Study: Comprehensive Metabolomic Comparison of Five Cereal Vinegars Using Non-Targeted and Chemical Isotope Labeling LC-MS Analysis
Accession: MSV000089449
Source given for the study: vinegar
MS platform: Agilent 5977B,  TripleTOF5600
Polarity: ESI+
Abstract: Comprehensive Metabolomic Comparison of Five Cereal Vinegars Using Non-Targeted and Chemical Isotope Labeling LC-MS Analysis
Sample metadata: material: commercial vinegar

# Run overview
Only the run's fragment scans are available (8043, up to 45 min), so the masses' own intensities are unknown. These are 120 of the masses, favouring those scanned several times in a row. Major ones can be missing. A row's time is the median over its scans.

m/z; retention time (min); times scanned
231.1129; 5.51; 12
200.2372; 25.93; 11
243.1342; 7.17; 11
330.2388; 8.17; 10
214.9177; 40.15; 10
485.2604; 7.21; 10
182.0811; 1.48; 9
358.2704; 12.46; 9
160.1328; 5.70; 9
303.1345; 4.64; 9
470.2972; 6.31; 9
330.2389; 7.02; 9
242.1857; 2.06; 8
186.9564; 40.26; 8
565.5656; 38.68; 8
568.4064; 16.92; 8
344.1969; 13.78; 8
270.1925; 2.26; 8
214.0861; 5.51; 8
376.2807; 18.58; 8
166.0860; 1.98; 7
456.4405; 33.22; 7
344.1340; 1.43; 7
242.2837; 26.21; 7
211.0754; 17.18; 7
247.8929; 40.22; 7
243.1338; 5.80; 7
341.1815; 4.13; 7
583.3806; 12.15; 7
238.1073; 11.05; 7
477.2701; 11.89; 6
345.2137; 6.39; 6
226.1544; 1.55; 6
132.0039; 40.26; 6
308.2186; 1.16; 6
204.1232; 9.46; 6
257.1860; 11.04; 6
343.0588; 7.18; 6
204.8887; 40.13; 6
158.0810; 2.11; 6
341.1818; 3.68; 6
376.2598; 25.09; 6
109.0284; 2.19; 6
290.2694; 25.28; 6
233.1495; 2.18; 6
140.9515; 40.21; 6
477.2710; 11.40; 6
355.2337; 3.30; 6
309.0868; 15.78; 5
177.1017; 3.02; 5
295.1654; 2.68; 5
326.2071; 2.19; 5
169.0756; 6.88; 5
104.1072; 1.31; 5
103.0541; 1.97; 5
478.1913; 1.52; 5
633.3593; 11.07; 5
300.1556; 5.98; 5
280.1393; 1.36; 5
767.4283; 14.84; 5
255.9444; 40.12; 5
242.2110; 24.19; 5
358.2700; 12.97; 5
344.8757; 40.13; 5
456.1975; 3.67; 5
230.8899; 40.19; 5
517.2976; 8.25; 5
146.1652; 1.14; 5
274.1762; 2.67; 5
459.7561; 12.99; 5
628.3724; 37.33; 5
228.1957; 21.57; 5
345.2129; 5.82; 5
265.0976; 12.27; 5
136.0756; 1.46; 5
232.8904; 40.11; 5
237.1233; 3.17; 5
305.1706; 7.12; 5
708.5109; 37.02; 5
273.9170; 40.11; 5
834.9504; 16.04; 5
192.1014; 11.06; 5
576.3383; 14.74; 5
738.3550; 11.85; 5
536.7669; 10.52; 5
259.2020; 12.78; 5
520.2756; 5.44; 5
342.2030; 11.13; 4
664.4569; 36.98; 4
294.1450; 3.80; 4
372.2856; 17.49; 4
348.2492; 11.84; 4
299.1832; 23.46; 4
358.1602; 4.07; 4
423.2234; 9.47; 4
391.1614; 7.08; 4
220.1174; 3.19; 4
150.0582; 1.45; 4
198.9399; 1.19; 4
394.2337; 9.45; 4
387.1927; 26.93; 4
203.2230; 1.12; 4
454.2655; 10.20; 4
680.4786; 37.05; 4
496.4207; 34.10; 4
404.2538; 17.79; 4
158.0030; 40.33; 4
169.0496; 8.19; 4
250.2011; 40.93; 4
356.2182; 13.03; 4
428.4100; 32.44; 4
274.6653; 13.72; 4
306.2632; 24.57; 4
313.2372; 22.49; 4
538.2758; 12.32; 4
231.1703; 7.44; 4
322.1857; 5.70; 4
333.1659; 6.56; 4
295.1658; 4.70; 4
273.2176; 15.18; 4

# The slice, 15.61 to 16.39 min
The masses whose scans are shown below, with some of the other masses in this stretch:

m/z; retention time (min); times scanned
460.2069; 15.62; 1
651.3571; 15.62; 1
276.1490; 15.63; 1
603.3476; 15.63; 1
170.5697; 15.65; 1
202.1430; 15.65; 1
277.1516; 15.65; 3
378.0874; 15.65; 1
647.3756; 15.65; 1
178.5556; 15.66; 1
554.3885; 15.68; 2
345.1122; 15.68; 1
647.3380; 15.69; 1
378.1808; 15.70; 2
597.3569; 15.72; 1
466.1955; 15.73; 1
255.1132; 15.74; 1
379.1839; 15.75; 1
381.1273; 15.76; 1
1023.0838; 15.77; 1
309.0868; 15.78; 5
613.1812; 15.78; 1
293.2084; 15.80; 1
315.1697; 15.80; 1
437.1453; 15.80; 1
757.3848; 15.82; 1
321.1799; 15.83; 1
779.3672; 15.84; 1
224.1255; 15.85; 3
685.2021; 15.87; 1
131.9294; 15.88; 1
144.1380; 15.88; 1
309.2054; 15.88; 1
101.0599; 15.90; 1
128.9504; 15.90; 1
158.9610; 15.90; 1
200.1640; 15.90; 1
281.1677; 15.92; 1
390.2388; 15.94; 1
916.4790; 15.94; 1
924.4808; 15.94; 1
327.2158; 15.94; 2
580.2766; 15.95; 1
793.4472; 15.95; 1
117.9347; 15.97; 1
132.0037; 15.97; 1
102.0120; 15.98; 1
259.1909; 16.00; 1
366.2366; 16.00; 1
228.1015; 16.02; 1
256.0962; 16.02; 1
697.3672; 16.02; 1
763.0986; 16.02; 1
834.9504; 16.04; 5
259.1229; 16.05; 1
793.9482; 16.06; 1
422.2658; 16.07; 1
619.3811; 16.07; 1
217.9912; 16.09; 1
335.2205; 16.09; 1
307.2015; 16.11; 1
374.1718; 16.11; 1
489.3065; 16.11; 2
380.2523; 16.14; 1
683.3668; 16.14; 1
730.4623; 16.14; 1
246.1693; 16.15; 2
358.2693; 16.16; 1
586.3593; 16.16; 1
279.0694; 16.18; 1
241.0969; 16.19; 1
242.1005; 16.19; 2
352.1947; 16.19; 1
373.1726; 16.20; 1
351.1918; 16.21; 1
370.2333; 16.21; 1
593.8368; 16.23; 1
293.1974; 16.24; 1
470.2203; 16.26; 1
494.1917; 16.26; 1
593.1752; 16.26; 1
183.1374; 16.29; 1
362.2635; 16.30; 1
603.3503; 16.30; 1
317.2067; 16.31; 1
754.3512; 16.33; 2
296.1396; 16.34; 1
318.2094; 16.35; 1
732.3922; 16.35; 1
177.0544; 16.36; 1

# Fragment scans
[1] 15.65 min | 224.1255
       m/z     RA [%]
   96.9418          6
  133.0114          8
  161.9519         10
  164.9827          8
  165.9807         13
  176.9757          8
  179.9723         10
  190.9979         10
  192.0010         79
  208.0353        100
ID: Ion formula probably C10H19NNaO3+. This ion alone may not settle the call. Much of the strong signal is not assigned to this ion.

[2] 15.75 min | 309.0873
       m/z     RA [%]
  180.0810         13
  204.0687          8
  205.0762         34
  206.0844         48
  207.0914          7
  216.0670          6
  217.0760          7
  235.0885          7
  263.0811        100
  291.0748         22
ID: Tentatively Flazin, O=C(O)c1cc2c([nH]c3ccccc32)c(-c2ccc(CO)o2)n1 (C17H12N2O4, [M+H]+).
Peak assignments:
- 263.0811 C16H11N2O2+
- 217.0760 C15H9N2+
- 216.0670 C12H10NO3+
- 207.0914 C14H11N2+
- 206.0844 C14H10N2+•
- 205.0762 C14H9N2+
- 180.0810 C13H10N+
Chance of each structure for C17H12N2O4 [M+H]+:
- 0.52 Flazin, O=C(O)c1cc2c([nH]c3ccccc32)c(-c2ccc(CO)o2)n1
- 0.03 O=C1c2ncccc2-c2[nH]c(=O)c3cc(CO)c(CO)cc3c21
- 0.45 something else

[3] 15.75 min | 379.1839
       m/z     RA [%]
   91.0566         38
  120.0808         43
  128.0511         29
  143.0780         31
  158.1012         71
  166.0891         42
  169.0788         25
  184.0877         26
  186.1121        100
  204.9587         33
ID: Ion formula C22H24N3O3+; adduct and structure open. What was isolated is the M+1 isotope of that ion.

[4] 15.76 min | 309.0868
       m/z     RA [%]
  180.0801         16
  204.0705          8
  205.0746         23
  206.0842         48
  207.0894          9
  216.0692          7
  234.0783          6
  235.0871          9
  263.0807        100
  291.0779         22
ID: Tentatively Flazin, O=C(O)c1cc2c([nH]c3ccccc32)c(-c2ccc(CO)o2)n1 (C17H12N2O4, [M+H]+).
Peak assignments:
- 291.0779 C17H11N2O3+
- 263.0807 C16H11N2O2+
- 235.0871 C15H11N2O+
- 206.0842 C14H10N2+•
- 180.0801 C13H10N+
Chance of each structure for C17H12N2O4 [M+H]+:
- 0.51 Flazin, O=C(O)c1cc2c([nH]c3ccccc32)c(-c2ccc(CO)o2)n1
- 0.03 O=C1c2ncccc2-c2[nH]c(=O)c3cc(CO)c(CO)cc3c21
- 0.46 something else

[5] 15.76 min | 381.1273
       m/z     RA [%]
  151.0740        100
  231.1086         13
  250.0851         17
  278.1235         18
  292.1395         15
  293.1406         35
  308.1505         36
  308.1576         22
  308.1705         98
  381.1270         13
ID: Unassigned.

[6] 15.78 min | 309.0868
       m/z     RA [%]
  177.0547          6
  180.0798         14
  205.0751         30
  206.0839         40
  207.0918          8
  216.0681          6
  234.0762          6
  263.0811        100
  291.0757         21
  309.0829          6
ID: Tentatively Flazin, O=C(O)c1cc2c([nH]c3ccccc32)c(-c2ccc(CO)o2)n1 (C17H12N2O4, [M+H]+).
Peak assignments:
- 291.0757 C17H11N2O3+
- 263.0811 C16H11N2O2+
- 207.0918 C14H11N2+
- 206.0839 C14H10N2+•
- 177.0547 C10H9O3+
Chance of each structure for C17H12N2O4 [M+H]+:
- 0.51 Flazin, O=C(O)c1cc2c([nH]c3ccccc32)c(-c2ccc(CO)o2)n1
- 0.03 O=C1c2ncccc2-c2[nH]c(=O)c3cc(CO)c(CO)cc3c21
- 0.46 something else

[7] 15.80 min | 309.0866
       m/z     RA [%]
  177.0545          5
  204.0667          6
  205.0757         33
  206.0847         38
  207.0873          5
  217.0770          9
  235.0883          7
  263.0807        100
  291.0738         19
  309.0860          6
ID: Tentatively Flazin, O=C(O)c1cc2c([nH]c3ccccc32)c(-c2ccc(CO)o2)n1 (C17H12N2O4, [M+H]+).
Peak assignments:
- 309.0860 C17H13N2O4+ precursor
- 263.0807 C16H11N2O2+
- 235.0883 C15H11N2O+
- 217.0770 C15H9N2+
- 206.0847 C14H10N2+•
- 205.0757 C14H9N2+
- 204.0667 C11H10NO3+
- 177.0545 C10H9O3+
Chance of each structure for C17H12N2O4 [M+H]+:
- 0.51 Flazin, O=C(O)c1cc2c([nH]c3ccccc32)c(-c2ccc(CO)o2)n1
- 0.03 O=C1c2ncccc2-c2[nH]c(=O)c3cc(CO)c(CO)cc3c21
- 0.46 something else

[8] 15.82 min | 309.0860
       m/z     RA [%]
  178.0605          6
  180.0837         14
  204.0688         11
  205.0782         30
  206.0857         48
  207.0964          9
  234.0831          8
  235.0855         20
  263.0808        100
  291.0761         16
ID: Ion formula probably C17H13N2O4+. This spectrum alone may not be enough to confirm it.
Peak assignments:
- 291.0761 C17H11N2O3+
- 263.0808 C16H11N2O2+
- 204.0688 C14H8N2+•
Chance of each structure for C17H12N2O4 [M+H]+:
- 0.23 Flazin, O=C(O)c1cc2c([nH]c3ccccc32)c(-c2ccc(CO)o2)n1
- 0.04 Chaetominedione, O=c1[nH]c(=O)c(-c2ccc(CO)o2)c2[nH]c3ccccc3cc1-2
- 0.73 something else

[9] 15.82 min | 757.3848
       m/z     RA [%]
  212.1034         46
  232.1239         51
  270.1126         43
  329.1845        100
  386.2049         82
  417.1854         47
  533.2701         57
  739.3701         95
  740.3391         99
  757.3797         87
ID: Not annotated.

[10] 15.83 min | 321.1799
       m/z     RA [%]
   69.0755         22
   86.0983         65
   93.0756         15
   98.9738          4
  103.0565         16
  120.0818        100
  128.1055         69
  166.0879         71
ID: Ion formula probably C17H25N2O4+. This scan alone may not settle the call.

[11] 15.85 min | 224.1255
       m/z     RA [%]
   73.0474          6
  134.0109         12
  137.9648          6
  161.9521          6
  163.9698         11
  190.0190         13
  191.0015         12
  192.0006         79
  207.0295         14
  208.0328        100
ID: Ion formula probably C10H19NNaO3+. This ion alone may not settle the call. Much of the strong signal is not assigned to this ion.

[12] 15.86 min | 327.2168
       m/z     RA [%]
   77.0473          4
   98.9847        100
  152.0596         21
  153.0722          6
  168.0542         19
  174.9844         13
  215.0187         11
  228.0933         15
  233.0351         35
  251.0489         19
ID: Ion formula probably C18H31O5+. This spectrum alone may not be enough to confirm it. Much of the strong signal is not assigned to this ion.

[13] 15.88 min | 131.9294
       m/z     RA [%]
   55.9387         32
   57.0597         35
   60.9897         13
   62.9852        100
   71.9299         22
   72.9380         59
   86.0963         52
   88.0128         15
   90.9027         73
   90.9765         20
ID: Likely inorganic or metal-containing ion.

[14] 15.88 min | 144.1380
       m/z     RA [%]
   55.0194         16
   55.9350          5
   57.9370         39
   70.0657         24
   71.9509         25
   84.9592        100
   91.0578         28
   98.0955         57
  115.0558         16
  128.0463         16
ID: Likely formula C8H17NO ([M+H]+, ion C8H18NO+).

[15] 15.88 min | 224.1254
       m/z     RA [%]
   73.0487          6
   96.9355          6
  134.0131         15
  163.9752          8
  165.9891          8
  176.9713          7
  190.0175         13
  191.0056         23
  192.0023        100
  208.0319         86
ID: Ion formula probably C10H19NNaO3+. This ion alone may not settle the call. Much of the strong signal is not assigned to this ion.

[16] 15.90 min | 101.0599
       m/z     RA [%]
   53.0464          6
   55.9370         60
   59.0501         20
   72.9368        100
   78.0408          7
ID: Ion formula probably C5H9O2+. Much of the strong signal is not assigned to this ion.

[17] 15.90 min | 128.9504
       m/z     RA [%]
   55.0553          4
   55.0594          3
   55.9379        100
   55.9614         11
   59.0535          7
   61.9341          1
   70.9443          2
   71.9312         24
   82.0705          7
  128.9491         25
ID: Likely inorganic or metal-containing ion.

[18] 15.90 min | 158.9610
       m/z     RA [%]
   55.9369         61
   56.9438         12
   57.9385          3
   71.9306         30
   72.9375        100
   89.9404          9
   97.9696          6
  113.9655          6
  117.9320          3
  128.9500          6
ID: Likely inorganic or metal-containing ion.

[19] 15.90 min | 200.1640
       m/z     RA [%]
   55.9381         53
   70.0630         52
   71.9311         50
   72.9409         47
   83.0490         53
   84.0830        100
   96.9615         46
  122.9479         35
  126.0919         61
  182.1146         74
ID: Ion formula probably C11H22NO2+. This scan alone may not settle the call. Much of the strong signal is not assigned to this ion.

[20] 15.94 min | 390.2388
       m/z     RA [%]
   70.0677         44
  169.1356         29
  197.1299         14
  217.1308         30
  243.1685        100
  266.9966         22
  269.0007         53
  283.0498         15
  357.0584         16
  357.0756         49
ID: Ion formula probably C21H32N3O4+. Much of the strong signal is not assigned to this ion.

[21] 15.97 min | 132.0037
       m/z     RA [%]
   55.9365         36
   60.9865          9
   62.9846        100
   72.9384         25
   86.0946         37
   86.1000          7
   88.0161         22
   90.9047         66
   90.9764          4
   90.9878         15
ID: Likely inorganic or metal-containing ion.

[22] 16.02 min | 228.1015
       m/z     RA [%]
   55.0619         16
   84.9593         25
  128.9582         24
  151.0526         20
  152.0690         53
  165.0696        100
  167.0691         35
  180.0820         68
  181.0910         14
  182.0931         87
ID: Ion formula probably C14H14NO2+. This spectrum alone may not be enough to confirm it.

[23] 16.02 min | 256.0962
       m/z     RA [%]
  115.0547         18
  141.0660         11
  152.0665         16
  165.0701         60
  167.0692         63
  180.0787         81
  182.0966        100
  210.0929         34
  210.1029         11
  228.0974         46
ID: Precursor loses C2H2O3 to 182.0966. Low-mass fragments fit 115.0547 C9H7+.

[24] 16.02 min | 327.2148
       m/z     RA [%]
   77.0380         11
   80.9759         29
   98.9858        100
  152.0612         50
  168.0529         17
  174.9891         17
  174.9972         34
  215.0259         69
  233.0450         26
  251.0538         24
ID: Low-mass fragments fit 77.0380 C6H5+.

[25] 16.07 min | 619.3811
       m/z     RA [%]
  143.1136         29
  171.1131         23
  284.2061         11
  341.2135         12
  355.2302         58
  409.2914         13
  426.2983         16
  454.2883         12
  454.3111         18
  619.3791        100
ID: Ion formula probably C31H51N6O7+.
Peak assignments:
- 619.3791 C31H51N6O7+ precursor
- 454.2883 C30H36N3O+
- 355.2302 C12H31N6O6+
- 171.1131 C8H15N2O2+
Chance of each structure for C31H50N6O7 [M+H]+:
- 0.06 CCC(C)C(NC(=O)C(CC(C)C)NC(=O)C(C)NC(=O)CN)C(=O)NC(C(=O)NC(Cc1ccccc1)C(=O)O)C(C)C
- 0.03 CCC(C)C(N)C(=O)NC(Cc1ccccc1)C(=O)NC(CC(C)C)C(=O)NCC(=O)NC(C)C(=O)NC(C(=O)O)C(C)C
- 0.03 CC(C)CC(N)C(=O)NC(CCC(N)=O)C(=O)NC(CC(C)C)C(=O)NC(C(=O)NC(Cc1ccccc1)C(=O)O)C(C)C (in silico)
- 0.88 something else

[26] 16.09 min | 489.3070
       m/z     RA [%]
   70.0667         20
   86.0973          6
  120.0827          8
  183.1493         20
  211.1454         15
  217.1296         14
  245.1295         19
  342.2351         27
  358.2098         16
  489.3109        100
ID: Likely formula C26H40N4O5 ([M+H]+, ion C26H41N4O5+). Class: Polypeptides.
Peak assignments:
- 489.3109 C26H41N4O5+ precursor
- 245.1295 C14H17N2O2+
- 217.1296 C8H17N4O3+
- 211.1454 C11H19N2O2+
- 183.1493 C10H19N2O+
- 86.0973 C5H12N+

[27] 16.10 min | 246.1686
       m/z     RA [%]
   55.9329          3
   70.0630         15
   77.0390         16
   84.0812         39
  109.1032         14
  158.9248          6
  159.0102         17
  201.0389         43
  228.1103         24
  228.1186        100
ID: Ion formula C12H24NO4+; adduct and structure open. This scan alone may not settle the call. Much of the strong signal is not assigned to this ion.

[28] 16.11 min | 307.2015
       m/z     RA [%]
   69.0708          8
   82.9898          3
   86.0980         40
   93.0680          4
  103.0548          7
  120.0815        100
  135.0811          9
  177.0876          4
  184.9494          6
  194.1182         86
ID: Likely formula C17H26N2O3 ([M+H]+, ion C17H27N2O3+). Class: Carboxylic acids and derivatives.
Peak assignments:
- 194.1182 C11H16NO2+
- 135.0811 C9H11O+
- 120.0815 C8H10N+
- 103.0548 C8H7+
- 69.0708 C5H9+
Chance of each structure for C17H26N2O3 [M+H]+:
- 0.07 CCOC(=O)C(Cc1ccccc1)NC(=O)C(N)CC(C)C
- 0.06 CCOC(=O)C(Cc1ccccc1)NC(=O)C(N)C(C)CC (in silico)
- 0.87 something else

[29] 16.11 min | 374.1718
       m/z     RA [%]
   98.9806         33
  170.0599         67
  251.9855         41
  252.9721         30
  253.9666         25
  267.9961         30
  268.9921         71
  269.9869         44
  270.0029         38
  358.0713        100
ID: Not annotated.

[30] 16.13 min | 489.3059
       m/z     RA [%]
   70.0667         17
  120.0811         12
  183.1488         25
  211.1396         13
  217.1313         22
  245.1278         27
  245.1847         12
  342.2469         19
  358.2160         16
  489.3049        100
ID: Likely formula C26H40N4O5 ([M+H]+, ion C26H41N4O5+). Class: Polypeptides.
Peak assignments:
- 489.3049 C26H41N4O5+ precursor
- 358.2160 C25H28NO+
- 245.1278 C14H17N2O2+
- 211.1396 C6H19N4O4+
- 183.1488 C10H19N2O+
- 120.0811 C8H10N+

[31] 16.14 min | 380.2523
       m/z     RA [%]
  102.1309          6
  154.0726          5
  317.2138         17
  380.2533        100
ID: Ion formula C18H35N3NaO4+; adduct and structure open. This ion alone may not settle the call.

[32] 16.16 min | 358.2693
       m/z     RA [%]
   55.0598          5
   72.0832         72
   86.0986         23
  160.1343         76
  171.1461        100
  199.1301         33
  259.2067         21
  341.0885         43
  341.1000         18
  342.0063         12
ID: Ion formula C18H36N3O4+; adduct and structure open. This scan alone may not settle the call. Much of the strong signal is not assigned to this ion.

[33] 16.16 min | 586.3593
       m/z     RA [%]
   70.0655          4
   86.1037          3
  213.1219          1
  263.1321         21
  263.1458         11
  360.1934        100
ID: [M+H]+ of C31H47N5O6; a weak lead is CC(C)CC(N)C(=O)NC(CC(C)C)C(=O)N1CCCC1C(=O)N1CCCC1C(=O)NC(Cc1ccccc1)C(=O)O or something close to it.
Peak assignments:
- 360.1934 C19H26N3O4+
- 263.1321 C18H17NO+•
Chance of each structure for C31H47N5O6 [M+H]+:
- 0.35 CC(C)CC(N)C(=O)NC(CC(C)C)C(=O)N1CCCC1C(=O)N1CCCC1C(=O)NC(Cc1ccccc1)C(=O)O
- 0.03 CCC(C)C(NC(=O)C(N)CC(C)C)C(=O)N1CCCC1C(=O)NC(Cc1ccccc1)C(=O)N1CCCC1C(=O)O (in silico)
- 0.62 something else

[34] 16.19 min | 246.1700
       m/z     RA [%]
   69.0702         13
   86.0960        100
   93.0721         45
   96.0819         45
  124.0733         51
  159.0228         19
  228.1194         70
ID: Ion formula C12H24NO4+; adduct and structure open.

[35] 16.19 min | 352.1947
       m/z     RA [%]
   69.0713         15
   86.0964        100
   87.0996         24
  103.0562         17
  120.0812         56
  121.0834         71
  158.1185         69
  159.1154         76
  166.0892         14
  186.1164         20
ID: Likely formula C18H26N2O5 ([M+H]+, ion C18H27N2O5+). What was isolated is the M+1 isotope of that ion.

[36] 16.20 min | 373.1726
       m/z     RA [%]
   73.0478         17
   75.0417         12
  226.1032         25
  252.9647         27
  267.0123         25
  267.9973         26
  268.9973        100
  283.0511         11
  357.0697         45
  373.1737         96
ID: Ion formula C18H26N2NaO5+; adduct and structure open. This ion alone may not settle the call. Much of the strong signal is not assigned to this ion.

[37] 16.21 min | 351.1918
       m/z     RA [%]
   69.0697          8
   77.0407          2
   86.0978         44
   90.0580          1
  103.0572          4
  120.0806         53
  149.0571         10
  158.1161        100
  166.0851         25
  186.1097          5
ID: Low-mass fragments fit 120.0806 C8H10N+, 69.0697 C5H9+. Commonly read as 120.0806 (phenylalanine immonium), though other structures fit.

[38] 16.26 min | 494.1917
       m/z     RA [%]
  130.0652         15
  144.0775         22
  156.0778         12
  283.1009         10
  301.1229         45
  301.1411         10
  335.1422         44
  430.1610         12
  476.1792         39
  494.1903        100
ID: Low-mass fragments fit 130.0652 C9H8N+. Commonly read as 130.0652 (indole methylene), though other structures fit. Candidate ion formulas, none certain: C24H27F3N3O5+, score 0.13.

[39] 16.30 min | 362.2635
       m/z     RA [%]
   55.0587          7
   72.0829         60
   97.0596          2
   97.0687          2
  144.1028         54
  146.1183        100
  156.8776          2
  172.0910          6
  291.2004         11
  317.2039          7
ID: Low-mass fragments fit 146.1183 C7H16NO2+, 144.1028 C7H14NO2+.

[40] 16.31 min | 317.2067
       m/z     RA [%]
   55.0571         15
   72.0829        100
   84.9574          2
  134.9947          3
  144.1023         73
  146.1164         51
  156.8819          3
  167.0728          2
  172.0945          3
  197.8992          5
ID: Likely formula C15H28N2O5 ([M+H]+, ion C15H29N2O5+).

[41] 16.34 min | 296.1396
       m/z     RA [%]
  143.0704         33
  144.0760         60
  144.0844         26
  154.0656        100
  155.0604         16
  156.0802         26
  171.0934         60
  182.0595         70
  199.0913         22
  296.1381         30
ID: Likely formula C17H17N3O2 ([M+H]+, ion C17H18N3O2+).
Peak assignments:
- 296.1381 C17H18N3O2+ precursor
- 182.0595 C12H8NO+
- 156.0802 C11H10N+
- 155.0604 C10H7N2+
- 154.0656 C11H8N+
- 144.0760 C5H10N3O2+
Chance of each structure for C17H17N3O2 [M+H]+:
- 0.48 O=C1C2Cc3c([nH]c4ccccc34)CN2C(=O)C2CCCN12
- 0.05 Cc1[nH]c2ccccc2c1C=C1NC(=O)C2CCCN2C1=O
- 0.04 O=C1C2Cc3c([nH]c4ccccc34)CN2C(=O)CN1C1CC1
- 0.43 something else

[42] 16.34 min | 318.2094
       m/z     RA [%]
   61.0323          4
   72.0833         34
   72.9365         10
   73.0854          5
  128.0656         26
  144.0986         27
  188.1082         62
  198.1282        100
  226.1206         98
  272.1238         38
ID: Likely formula C15H28N2O5 ([M+H]+, ion C15H29N2O5+). What was isolated is the M+1 isotope of that ion.

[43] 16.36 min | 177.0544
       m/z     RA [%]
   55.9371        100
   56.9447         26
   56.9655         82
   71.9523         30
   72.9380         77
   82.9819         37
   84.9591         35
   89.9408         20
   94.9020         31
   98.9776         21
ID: Not annotated.

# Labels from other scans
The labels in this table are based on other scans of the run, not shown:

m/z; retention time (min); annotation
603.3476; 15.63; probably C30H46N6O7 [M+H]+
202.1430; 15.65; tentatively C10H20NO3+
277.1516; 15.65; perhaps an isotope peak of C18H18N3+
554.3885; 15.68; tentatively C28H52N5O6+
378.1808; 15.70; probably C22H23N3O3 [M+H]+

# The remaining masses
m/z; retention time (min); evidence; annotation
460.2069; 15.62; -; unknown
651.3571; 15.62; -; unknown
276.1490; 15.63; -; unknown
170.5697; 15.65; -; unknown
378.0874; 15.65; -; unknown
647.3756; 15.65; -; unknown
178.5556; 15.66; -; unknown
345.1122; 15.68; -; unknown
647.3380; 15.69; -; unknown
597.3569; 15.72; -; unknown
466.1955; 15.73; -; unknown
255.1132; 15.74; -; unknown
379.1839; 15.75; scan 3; perhaps an isotope peak of C22H24N3O3+
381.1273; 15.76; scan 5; unknown
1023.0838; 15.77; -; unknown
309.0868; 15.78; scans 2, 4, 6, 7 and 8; tentatively Flazin, C17H12N2O4 [M+H]+
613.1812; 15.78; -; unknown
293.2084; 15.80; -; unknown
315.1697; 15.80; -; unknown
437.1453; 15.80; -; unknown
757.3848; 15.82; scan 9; unknown
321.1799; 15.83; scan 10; tentatively C17H25N2O4+
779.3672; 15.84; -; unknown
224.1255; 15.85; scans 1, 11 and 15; tentatively C10H19NNaO3+ (the spectrum may be mixed)
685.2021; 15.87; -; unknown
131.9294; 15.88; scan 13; probably an inorganic or metal-containing ion
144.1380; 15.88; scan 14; probably C8H17NO [M+H]+
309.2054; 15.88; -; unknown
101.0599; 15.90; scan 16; tentatively C5H9O2+ (the spectrum may be mixed)
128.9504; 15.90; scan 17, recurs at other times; probably an inorganic or metal-containing ion (perhaps background, or a peak's tail)
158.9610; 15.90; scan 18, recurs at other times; probably an inorganic or metal-containing ion (perhaps background, or a peak's tail)
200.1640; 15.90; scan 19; tentatively C11H22NO2+ (the spectrum may be mixed)
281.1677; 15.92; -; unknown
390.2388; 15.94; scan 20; tentatively C21H32N3O4+ (the spectrum may be mixed)
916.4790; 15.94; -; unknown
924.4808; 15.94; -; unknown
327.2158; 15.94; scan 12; tentatively C18H31O5+ (the spectrum may be mixed)
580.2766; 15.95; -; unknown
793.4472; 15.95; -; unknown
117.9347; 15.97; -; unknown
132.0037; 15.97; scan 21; probably an inorganic or metal-containing ion
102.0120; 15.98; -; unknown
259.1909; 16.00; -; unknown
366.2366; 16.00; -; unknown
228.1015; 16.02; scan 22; tentatively C14H14NO2+
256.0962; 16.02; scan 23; unknown
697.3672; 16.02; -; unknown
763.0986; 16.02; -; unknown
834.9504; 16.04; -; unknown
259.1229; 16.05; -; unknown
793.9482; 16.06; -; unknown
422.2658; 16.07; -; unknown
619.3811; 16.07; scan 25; tentatively C31H51N6O7+
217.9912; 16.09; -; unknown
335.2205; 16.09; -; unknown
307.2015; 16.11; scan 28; probably C17H26N2O3 [M+H]+
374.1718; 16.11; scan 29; unknown
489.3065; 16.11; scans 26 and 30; probably C26H40N4O5 [M+H]+
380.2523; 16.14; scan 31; probably C18H35N3NaO4+
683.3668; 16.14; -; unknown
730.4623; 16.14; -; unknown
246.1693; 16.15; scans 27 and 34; probably C12H24NO4+ (the spectrum may be mixed)
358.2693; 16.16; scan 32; probably C18H36N3O4+ (the spectrum may be mixed)
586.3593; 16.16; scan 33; tentatively CC(C)CC(N)C(=O)NC(CC(C)C)C(=O)N1CCCC1C(=O)N1CCCC1C(=O)NC(Cc1ccccc1)C(=O)O or an isomer, C31H47N5O6 [M+H]+
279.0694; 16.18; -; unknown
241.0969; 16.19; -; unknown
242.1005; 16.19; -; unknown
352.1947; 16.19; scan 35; perhaps an isotope peak of C18H27N2O5+
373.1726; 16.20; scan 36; probably C18H26N2NaO5+ (the spectrum may be mixed)
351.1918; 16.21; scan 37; unknown
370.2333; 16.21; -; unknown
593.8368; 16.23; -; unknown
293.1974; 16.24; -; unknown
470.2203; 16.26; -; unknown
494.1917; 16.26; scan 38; unknown
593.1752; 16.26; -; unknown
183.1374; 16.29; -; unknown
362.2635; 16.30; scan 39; unknown
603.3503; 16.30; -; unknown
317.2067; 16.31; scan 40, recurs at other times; probably C15H28N2O5 [M+H]+ (perhaps background, or a peak's tail)
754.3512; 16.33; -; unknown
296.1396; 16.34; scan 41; probably C17H17N3O2 [M+H]+
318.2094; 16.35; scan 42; perhaps an isotope peak of C15H29N2O5+
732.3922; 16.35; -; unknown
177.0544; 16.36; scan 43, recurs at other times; unknown (perhaps background, or a peak's tail)